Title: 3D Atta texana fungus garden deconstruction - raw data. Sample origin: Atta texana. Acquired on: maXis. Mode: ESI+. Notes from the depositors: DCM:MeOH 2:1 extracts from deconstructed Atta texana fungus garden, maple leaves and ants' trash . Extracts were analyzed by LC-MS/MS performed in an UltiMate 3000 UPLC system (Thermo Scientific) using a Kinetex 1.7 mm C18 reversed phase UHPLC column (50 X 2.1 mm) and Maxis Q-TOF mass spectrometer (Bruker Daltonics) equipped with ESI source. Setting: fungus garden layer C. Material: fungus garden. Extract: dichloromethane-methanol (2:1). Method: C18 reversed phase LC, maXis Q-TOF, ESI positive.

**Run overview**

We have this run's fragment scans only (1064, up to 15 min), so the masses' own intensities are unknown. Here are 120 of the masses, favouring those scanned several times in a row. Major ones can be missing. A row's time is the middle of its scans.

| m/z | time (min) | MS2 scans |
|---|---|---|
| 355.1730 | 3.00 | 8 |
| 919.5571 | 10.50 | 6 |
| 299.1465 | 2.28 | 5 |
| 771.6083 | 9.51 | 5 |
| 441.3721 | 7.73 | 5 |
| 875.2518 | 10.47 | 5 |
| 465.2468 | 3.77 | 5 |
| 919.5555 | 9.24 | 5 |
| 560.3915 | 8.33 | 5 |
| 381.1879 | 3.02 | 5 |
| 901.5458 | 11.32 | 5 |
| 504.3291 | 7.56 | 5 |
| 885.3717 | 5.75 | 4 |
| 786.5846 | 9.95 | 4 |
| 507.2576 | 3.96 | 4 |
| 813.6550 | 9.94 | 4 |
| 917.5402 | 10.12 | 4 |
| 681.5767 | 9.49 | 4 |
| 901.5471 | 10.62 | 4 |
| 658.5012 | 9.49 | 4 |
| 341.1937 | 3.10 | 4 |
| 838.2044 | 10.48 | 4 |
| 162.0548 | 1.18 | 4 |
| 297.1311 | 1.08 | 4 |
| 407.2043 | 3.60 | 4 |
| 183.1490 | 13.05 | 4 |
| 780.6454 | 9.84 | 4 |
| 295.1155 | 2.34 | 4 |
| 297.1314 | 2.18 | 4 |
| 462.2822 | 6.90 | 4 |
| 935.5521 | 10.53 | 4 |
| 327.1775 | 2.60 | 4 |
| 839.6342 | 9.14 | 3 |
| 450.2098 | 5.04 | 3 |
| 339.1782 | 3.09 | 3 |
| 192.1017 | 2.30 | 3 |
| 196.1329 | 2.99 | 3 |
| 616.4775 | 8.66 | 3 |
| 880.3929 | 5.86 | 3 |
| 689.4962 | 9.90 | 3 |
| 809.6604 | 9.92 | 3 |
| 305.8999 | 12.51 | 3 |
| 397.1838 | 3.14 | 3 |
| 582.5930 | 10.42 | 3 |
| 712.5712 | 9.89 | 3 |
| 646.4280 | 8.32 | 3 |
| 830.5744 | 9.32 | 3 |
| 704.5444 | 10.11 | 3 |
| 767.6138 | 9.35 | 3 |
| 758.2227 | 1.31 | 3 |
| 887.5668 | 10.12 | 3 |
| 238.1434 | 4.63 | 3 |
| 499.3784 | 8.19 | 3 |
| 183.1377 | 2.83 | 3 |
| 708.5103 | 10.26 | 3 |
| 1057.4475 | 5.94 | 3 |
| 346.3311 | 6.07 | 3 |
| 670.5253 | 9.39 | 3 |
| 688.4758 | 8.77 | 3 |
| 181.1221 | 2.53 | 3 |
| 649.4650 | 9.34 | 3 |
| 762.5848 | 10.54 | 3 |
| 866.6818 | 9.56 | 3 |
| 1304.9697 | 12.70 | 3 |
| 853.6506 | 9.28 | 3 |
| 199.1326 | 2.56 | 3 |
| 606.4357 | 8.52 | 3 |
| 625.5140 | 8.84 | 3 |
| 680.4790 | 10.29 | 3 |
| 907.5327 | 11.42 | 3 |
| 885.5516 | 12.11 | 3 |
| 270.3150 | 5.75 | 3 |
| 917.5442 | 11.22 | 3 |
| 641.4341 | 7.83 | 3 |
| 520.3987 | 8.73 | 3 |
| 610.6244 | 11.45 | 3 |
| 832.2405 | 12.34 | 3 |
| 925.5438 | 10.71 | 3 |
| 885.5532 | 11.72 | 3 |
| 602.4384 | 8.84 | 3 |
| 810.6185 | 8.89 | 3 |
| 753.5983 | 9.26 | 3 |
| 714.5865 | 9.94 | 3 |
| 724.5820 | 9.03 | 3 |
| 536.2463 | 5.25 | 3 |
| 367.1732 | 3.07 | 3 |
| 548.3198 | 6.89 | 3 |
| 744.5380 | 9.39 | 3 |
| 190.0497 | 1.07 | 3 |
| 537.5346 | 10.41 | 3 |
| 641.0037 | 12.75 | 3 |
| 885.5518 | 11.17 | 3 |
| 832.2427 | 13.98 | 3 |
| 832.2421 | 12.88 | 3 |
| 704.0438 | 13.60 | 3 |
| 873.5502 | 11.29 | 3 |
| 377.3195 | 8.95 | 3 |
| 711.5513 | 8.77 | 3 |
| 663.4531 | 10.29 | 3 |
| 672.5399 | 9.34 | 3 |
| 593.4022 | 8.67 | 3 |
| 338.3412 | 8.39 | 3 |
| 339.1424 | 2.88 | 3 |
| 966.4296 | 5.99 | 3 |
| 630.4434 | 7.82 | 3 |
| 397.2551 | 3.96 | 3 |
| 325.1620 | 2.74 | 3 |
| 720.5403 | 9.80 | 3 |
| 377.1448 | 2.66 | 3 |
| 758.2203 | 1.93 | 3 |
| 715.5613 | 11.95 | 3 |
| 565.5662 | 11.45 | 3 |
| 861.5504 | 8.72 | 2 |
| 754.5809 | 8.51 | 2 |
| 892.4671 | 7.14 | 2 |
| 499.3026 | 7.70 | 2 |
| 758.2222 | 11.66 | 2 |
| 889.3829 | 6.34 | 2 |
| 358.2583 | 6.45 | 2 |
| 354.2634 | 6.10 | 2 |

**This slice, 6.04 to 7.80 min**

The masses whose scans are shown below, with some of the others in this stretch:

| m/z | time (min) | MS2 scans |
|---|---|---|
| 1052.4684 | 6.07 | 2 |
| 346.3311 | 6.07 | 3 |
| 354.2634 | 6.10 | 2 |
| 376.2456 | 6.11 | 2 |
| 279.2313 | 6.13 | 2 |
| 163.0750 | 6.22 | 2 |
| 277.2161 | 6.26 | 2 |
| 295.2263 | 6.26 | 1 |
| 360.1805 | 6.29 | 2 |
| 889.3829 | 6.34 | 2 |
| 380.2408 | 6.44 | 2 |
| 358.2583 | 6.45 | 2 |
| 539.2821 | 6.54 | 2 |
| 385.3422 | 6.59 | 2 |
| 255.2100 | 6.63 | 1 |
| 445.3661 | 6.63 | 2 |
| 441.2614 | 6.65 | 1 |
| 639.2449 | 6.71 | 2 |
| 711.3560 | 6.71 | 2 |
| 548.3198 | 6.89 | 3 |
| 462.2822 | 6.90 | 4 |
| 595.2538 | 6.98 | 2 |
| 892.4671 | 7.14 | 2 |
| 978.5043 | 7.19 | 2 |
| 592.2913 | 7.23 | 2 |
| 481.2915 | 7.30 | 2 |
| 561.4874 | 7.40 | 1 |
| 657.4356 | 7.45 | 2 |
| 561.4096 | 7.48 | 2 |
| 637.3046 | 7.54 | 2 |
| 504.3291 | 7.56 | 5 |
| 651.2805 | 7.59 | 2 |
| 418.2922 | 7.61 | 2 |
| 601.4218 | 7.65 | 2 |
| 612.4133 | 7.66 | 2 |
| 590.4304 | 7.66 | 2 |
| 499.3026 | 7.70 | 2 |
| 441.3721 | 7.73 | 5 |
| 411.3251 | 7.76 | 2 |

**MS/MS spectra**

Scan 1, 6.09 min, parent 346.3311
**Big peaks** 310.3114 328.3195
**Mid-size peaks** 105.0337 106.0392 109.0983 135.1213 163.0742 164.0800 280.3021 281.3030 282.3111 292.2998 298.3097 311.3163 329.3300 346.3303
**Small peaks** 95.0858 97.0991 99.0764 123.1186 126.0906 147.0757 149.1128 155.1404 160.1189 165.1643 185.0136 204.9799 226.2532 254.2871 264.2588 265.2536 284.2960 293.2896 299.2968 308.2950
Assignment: Likely formula C20H43NO3 ([M+H]+, ion C20H44NO3+).
Peak formulas, by exact mass: 95.0858 C7H11+ | 126.0906 C7H12NO+ | 165.1643 C12H21+ | 226.2532 C15H32N+ | 265.2536 C18H33O+ | 284.2960 C18H38NO+ (C2H6O2 lost) | 292.2998 C20H38N+ (3 H2O lost) | 298.3097 C19H40NO+ (CH4O2 lost) | 310.3114 C20H40NO+ (2 H2O lost) | 328.3195 C20H42NO2+ (H2O lost) | 346.3303 precursor

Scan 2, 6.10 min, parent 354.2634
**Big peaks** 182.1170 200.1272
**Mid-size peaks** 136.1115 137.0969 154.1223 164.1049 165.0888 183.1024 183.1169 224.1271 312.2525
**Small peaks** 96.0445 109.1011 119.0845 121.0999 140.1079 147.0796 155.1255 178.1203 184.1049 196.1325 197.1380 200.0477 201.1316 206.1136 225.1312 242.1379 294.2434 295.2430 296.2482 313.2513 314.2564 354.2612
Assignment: Composition C20H36NO4+; not identified further.
Peak formulas, by exact mass: 109.1011 C8H13+ | 119.0845 C9H11+ | 136.1115 C9H14N+ | 137.0969 C9H13O+ | 147.0796 C10H11O+ | 154.1223 C9H16NO+ | 182.1170 C10H16NO2+ | 183.1024 C10H15O3+ | 183.1169 C14H15+ | 196.1325 C11H18NO2+ | 200.1272 C10H18NO3+ | 224.1271 C12H18NO3+ | 242.1379 C12H20NO4+ | 294.2434 C18H32NO2+ (C2H4O2 lost) | 312.2525 C18H34NO3+ (C2H2O lost) | 354.2612 precursor

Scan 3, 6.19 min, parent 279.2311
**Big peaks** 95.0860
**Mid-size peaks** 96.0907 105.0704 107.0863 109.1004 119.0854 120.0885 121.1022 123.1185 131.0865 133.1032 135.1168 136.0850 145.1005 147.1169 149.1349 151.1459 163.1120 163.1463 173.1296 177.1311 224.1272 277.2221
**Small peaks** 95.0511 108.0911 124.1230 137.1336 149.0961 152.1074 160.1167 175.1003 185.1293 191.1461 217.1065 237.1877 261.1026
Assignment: Composition C18H31O2+; not identified further.
Peak formulas, by exact mass: 95.0860 C7H11+ | 105.0704 C8H9+ | 107.0863 C8H11+ | 109.1004 C8H13+ | 119.0854 C9H11+ | 135.1168 C10H15+ | 145.1005 C11H13+ | 147.1169 C11H15+ | 149.0961 C10H13O+ | 163.1120 C11H15O+

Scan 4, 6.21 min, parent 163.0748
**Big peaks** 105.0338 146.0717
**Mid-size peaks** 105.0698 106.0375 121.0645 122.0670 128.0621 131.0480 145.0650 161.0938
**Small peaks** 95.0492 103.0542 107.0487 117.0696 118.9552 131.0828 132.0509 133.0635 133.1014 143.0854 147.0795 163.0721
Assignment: Composition C10H11O2+; not identified further.
Peak formulas, by exact mass: 95.0492 C6H7O+ (C4H4O lost) | 103.0542 C8H7+ (C2H4O2 lost) | 105.0338 C7H5O+ (C3H6O lost) | 105.0698 C8H9+ (C2H2O2 lost) | 107.0487 C7H7O+ (C3H4O lost) | 117.0696 C9H9+ (CH2O2 lost) | 121.0645 C8H9O+ (C2H2O lost) | 128.0621 C10H8+• | 131.0480 C9H7O+ (CH4O lost) | 145.0650 C10H9O+ (H2O lost) | 146.0717 C10H10O+•

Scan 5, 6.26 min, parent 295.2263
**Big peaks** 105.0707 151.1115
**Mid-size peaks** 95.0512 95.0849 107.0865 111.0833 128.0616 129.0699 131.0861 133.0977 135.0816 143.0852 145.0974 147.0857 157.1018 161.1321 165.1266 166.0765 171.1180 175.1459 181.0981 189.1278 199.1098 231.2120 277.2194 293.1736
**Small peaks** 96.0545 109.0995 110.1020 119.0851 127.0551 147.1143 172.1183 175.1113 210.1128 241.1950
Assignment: Composition C18H31O3+; not identified further.
Peak formulas, by exact mass: 95.0849 C7H11+ | 105.0707 C8H9+ | 119.0851 C9H11+ | 128.0616 C10H8+• | 129.0699 C10H9+ | 131.0861 C10H11+ | 143.0852 C11H11+ | 151.1115 C10H15O+ | 157.1018 C12H13+ | 161.1321 C12H17+ | 165.1266 C11H17O+ | 241.1950 C18H25+ (3 H2O lost)
Chance of each structure for C18H30O3 [M+H]+: 14% CCC(O)CC1=CCCC2(C)C(O)CC3CC12OC3(C)C | 11% CCCC(O)C1=CCCC2(C)C(O)CC3CC12OC3(C)C | 5% CCCCC1=CC(O)CC2(C)CC(O)C3CC12OC3(C)C | 70% something else

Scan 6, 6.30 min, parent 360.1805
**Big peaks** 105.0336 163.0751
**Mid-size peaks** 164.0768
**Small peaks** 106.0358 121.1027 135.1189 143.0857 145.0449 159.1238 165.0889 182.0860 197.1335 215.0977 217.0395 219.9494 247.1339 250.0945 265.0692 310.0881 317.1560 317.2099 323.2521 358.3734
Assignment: Composition C20H26NO5+; not identified further. Another ion of the same compound would help confirm this.
Peak formulas, by exact mass: 105.0336 C7H5O+ | 163.0751 C10H11O2+

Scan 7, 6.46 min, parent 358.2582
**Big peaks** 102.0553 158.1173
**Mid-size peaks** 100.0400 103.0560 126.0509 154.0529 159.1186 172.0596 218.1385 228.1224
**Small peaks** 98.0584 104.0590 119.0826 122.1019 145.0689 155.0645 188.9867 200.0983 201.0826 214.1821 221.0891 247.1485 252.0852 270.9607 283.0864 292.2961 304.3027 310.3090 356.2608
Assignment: Composition C19H36NO5+; not identified further.
Peak formulas, by exact mass: 100.0400 C4H6NO2+ | 102.0553 C4H8NO2+ | 158.1173 C8H16NO2+ | 172.0596 C7H10NO4+ | 218.1385 C10H20NO4+ | 228.1224 C11H18NO4+

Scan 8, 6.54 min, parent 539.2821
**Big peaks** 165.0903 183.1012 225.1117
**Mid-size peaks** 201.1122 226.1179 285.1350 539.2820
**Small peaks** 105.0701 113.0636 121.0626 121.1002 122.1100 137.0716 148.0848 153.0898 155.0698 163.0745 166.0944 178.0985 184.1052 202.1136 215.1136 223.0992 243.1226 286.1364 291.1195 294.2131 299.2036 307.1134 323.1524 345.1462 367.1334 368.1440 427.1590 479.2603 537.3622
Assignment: Likely formula C26H44O10 ([M+Na]+, ion C26H44NaO10+). Class: Carboxylic acids and derivatives.
Peak formulas, by exact mass: 165.0903 C10H13O2+ | 183.1012 C10H15O3+ | 201.1122 C10H17O4+ | 225.1117 C12H17O4+ | 243.1226 C12H19O5+ | 479.2603 C24H40NaO8+ (C2H4O2 lost) | 539.2820 precursor

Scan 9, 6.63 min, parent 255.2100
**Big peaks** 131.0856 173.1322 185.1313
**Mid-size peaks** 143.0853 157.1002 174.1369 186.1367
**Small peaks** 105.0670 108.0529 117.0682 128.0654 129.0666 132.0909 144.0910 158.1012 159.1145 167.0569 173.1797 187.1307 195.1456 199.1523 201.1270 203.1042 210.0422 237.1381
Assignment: Composition C19H27+; not identified further. Possibly formed in the source.
Peak formulas, by exact mass: 131.0856 C10H11+ | 143.0853 C11H11+ | 157.1002 C12H13+ (C7H14 lost) | 173.1322 C13H17+ (C6H10 lost)

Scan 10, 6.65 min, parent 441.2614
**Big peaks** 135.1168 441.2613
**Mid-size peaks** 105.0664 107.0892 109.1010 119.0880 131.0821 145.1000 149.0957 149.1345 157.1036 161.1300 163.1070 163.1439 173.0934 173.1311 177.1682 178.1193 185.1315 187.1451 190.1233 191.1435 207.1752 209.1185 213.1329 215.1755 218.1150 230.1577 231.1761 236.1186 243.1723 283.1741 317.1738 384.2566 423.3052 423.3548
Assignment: Best ion formula, uncertain: C25H38NaO5+.

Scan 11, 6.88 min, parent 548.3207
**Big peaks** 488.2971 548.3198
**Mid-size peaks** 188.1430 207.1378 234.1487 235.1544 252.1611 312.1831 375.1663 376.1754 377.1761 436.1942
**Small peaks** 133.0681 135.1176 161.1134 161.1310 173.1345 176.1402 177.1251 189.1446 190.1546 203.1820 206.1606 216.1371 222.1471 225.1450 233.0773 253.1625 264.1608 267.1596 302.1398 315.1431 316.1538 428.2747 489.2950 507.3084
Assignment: Likely formula C28H47NO8 ([M+Na]+, ion C28H47NNaO8+).
Peak formulas, by exact mass: 135.1176 C10H15+ | 176.1402 C10H19NNa+ | 177.1251 C10H18NaO+ | 188.1430 C13H18N+ | 207.1378 C13H19O2+ | 216.1371 C14H18NO+ | 222.1471 C11H21NNaO2+ | 225.1450 C11H22NaO3+ | 233.0773 C11H14NaO4+ | 234.1487 C14H20NO2+ | 267.1596 C15H23O4+ | 315.1431 C15H23O7+ | 375.1663 C18H26NNaO6+• | 436.1942 C20H31NNaO8+ | 488.2971 C26H43NNaO6+ (C2H4O2 lost) | 548.3198 precursor

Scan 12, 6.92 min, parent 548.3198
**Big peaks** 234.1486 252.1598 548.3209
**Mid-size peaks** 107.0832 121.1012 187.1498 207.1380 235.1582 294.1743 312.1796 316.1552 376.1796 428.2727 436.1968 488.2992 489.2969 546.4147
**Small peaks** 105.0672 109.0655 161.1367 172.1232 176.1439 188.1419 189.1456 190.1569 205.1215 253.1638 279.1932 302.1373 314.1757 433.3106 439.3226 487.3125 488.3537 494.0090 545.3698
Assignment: Likely formula C28H47NO8 ([M+Na]+, ion C28H47NNaO8+).
Peak formulas, by exact mass: 109.0655 C7H9O+ | 121.1012 C9H13+ | 176.1439 C12H18N+ | 190.1569 C11H21NNa+ | 205.1215 C13H17O2+ | 207.1380 C13H19O2+ | 234.1486 C14H20NO2+ | 252.1598 C14H22NO3+ | 279.1932 C15H28NaO3+ | 302.1373 C15H21NNaO4+ | 312.1796 C16H26NO5+ | 548.3209 precursor

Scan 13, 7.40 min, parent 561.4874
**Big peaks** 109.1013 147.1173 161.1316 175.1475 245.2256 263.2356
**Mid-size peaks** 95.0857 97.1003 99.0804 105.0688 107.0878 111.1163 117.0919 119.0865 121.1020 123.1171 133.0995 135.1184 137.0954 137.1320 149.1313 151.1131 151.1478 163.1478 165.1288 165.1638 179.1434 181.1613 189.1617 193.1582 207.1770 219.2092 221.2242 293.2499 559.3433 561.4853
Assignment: Composition C36H65O4+; not identified further.
Peak formulas, by exact mass: 95.0857 C7H11+ | 97.1003 C7H13+ | 99.0804 C6H11O+ | 105.0688 C8H9+ | 109.1013 C8H13+ | 111.1163 C8H15+ | 121.1020 C9H13+ | 123.1171 C9H15+ | 137.0954 C9H13O+ | 137.1320 C10H17+ | 147.1173 C11H15+ | 151.1478 C11H19+ | 161.1316 C12H17+ | 163.1478 C12H19+ | 165.1638 C12H21+ | 175.1475 C13H19+ | 179.1434 C12H19O+ | 193.1582 C13H21O+ | 245.2256 C18H29+ | 263.2356 C18H31O+ | 561.4853 precursor

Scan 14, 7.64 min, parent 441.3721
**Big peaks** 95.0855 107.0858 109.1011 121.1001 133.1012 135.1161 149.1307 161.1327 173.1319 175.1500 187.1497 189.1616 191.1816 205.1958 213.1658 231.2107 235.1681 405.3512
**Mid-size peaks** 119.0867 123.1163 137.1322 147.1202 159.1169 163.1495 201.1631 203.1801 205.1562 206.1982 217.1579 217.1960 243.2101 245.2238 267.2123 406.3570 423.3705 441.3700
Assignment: Composition C30H49O2+; not identified further.
Peak formulas, by exact mass: 95.0855 C7H11+ | 107.0858 C8H11+ | 109.1011 C8H13+ | 121.1001 C9H13+ | 123.1163 C9H15+ | 133.1012 C10H13+ | 135.1161 C10H15+ | 137.1322 C10H17+ | 159.1169 C12H15+ | 161.1327 C12H17+ | 173.1319 C13H17+ | 201.1631 C15H21+ | 203.1801 C15H23+ | 205.1958 C15H25+ | 217.1579 C15H21O+ | 231.2107 C17H27+ | 235.1681 C15H23O2+ | 243.2101 C18H27+ | 405.3512 C30H45+ (2 H2O lost) | 441.3700 precursor

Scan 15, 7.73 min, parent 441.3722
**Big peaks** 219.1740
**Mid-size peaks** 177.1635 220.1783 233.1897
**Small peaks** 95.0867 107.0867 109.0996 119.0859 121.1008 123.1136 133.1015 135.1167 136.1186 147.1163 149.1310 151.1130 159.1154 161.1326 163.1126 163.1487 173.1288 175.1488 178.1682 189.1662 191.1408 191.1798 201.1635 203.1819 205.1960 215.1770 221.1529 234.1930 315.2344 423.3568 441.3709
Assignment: Likely formula C30H48O2 ([M+H]+, ion C30H49O2+).
Peak formulas, by exact mass: 161.1326 C12H17+ | 175.1488 C13H19+ | 177.1635 C13H21+ | 191.1798 C14H23+ | 201.1635 C15H21+ | 219.1740 C15H23O+ | 233.1897 C16H25O+ | 441.3709 precursor

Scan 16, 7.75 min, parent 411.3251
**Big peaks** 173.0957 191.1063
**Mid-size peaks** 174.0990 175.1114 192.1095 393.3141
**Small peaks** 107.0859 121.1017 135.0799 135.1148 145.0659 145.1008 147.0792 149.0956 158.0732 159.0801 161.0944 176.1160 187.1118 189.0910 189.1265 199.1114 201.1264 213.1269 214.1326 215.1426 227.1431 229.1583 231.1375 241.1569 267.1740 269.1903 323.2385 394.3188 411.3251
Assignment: Composition C28H43O2+; not identified further.
Peak formulas, by exact mass: 145.1008 C11H13+ | 173.0957 C12H13O+ | 175.1114 C12H15O+ | 187.1118 C13H15O+ | 191.1063 C12H15O2+ | 213.1269 C15H17O+ | 215.1426 C15H19O+ | 393.3141 C28H41O+ (H2O lost) | 411.3251 precursor

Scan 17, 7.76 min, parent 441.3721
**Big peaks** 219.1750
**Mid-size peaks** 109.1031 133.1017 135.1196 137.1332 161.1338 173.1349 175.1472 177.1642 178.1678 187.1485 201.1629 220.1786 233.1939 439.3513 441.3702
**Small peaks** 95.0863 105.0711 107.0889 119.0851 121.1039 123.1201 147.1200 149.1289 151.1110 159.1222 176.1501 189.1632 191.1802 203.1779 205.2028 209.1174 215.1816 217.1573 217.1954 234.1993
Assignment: Likely formula C30H48O2 ([M+H]+, ion C30H49O2+).
Peak formulas, by exact mass: 95.0863 C7H11+ | 119.0851 C9H11+ | 133.1017 C10H13+ | 137.1332 C10H17+ | 151.1110 C10H15O+ | 175.1472 C13H19+ | 177.1642 C13H21+ | 187.1485 C14H19+ | 189.1632 C14H21+ | 191.1802 C14H23+ | 201.1629 C15H21+ | 217.1954 C16H25+ | 219.1750 C15H23O+ | 441.3702 precursor

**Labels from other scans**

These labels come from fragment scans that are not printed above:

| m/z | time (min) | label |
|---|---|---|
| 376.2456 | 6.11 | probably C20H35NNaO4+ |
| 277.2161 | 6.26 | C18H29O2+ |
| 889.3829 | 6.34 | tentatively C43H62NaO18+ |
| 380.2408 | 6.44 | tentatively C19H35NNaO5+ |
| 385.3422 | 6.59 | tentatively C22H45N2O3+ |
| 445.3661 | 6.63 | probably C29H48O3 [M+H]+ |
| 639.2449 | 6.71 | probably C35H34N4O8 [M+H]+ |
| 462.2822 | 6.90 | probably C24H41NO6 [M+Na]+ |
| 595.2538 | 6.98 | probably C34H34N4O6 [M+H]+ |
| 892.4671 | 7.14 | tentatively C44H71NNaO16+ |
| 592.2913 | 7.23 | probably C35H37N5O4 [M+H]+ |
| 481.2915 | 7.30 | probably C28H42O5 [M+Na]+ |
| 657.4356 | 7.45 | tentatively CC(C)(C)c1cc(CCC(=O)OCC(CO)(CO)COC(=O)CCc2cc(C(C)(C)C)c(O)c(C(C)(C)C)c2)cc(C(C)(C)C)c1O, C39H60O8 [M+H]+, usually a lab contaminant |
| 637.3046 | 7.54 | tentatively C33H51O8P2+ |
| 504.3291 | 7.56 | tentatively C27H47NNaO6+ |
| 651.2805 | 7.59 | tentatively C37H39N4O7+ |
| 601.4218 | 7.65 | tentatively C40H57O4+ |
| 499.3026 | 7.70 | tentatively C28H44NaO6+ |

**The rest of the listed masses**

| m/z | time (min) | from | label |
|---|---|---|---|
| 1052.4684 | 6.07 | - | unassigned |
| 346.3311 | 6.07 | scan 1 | probably C20H43NO3 [M+H]+ |
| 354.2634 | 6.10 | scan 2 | C20H36NO4+ |
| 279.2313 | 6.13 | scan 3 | C18H31O2+ |
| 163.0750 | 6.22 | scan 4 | C10H11O2+ |
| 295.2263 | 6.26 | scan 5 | C18H31O3+ |
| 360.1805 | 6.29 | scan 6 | probably C20H26NO5+ |
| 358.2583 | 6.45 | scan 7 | C19H36NO5+ |
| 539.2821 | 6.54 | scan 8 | probably C26H44O10 [M+Na]+ |
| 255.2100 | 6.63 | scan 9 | probably C19H27+ |
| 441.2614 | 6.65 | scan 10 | tentatively C25H38NaO5+ |
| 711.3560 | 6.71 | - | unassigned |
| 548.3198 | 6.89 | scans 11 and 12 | probably C28H47NO8 [M+Na]+ |
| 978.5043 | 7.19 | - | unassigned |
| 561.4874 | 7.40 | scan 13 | C36H65O4+ |
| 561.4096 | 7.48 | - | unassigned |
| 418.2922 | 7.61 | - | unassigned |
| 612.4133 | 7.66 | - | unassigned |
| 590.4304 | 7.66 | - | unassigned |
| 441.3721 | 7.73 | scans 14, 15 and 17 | probably C30H48O2 [M+H]+ |
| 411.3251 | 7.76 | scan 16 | C28H43O2+ |